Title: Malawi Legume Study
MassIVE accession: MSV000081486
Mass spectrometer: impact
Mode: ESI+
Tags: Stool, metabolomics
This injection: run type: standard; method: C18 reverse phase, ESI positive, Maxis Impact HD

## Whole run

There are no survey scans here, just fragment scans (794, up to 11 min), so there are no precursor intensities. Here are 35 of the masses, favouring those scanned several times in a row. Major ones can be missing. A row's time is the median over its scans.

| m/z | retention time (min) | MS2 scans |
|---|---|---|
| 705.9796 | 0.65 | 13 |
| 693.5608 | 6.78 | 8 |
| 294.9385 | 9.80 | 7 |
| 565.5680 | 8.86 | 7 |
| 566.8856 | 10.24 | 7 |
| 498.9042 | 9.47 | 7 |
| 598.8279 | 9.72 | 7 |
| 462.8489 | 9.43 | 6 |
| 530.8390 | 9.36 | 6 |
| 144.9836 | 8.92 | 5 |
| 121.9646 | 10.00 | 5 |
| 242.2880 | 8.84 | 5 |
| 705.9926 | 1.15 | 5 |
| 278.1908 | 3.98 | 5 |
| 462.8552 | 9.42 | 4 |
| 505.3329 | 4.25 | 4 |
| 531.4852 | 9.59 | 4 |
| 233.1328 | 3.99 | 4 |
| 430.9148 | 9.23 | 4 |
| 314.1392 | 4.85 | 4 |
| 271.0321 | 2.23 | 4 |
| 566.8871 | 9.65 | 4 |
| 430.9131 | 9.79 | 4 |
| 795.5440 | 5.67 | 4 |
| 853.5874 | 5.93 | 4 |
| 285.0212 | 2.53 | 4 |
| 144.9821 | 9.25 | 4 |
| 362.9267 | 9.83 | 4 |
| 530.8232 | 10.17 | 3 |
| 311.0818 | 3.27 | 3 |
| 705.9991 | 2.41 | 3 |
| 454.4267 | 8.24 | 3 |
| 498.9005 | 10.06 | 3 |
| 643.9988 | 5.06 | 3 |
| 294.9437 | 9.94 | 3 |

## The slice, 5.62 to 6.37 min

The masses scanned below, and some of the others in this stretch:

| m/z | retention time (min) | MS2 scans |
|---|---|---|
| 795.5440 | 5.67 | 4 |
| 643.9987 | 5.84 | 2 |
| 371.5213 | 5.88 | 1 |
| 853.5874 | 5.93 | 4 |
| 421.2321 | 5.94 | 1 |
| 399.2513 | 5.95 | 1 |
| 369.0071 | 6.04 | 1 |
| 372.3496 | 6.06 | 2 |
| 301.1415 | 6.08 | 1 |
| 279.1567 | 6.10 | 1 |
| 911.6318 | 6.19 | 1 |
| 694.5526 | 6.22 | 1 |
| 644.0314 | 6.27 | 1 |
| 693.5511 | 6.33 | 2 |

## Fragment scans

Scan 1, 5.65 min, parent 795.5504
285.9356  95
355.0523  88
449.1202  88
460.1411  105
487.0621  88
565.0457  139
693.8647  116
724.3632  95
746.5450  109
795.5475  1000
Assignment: Tentative composition C39H80NaO14+. Another ion of the same compound would help confirm this.

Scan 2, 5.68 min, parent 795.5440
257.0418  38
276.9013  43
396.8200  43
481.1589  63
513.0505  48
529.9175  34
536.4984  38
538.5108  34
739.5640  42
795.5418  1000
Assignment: Tentative composition C39H80NaO14+. Another ion of the same compound would help confirm this.

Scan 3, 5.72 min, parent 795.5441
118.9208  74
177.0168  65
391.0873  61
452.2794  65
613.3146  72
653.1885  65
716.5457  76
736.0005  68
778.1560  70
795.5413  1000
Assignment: Tentative composition C39H80NaO14+. Another ion of the same compound would help confirm this.

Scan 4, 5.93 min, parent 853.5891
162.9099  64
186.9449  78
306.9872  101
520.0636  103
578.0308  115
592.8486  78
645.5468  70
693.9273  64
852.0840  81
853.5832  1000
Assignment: The ion is C42H86NaO15+. Another ion of the same compound would help confirm this.

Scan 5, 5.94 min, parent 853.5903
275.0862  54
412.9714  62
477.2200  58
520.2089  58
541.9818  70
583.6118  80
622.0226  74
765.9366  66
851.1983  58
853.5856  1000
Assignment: Tentative composition C42H86NaO15+. Another ion of the same compound would help confirm this.

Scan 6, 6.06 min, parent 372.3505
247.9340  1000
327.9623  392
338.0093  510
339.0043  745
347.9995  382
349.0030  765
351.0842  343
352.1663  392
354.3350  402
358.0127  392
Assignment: Tentative composition C22H46NO3+. A better scan would help confirm this. Much of the strong signal is not assigned to this ion.

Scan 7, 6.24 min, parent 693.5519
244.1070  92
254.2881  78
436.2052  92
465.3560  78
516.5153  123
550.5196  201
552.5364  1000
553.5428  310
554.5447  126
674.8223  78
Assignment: Ion C37H78N2O7P+, likely [M+H]+ of C37H77N2O7P; structure open. A better scan would help confirm this.
Peak formulas, by exact mass: 516.5153 C35H66NO+ | 550.5196 C35H68NO3+ | 552.5364 C35H70NO3+

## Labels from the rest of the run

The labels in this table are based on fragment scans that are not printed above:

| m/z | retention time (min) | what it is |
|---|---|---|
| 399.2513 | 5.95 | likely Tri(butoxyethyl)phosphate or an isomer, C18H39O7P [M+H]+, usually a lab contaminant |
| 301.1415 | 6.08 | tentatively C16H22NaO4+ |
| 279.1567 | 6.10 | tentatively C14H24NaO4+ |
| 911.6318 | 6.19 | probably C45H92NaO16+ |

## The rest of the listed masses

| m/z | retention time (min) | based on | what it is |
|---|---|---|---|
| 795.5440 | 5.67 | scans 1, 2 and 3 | tentatively C39H80NaO14+ |
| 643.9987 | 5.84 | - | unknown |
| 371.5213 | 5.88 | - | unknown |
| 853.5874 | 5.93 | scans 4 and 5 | probably C42H86NaO15+ |
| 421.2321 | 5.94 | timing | probably [M+Na]+ of the molecule that gives 399.2513 (likely Tri(butoxyethyl)phosphate or an isomer), usually a lab contaminant |
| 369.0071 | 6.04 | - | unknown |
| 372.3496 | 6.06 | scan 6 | tentatively C22H46NO3+ (the spectrum may be mixed) |
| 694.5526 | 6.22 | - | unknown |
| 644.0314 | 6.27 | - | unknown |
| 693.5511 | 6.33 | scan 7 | probably C37H77N2O7P [M+H]+ |

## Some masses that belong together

- At 5.95 min, 2 masses probably come from one molecule, likely Tri(butoxyethyl)phosphate or an isomer (C18H39O7P), usually a lab contaminant: 399.2513 [M+H]+ and 421.2321 [M+Na]+.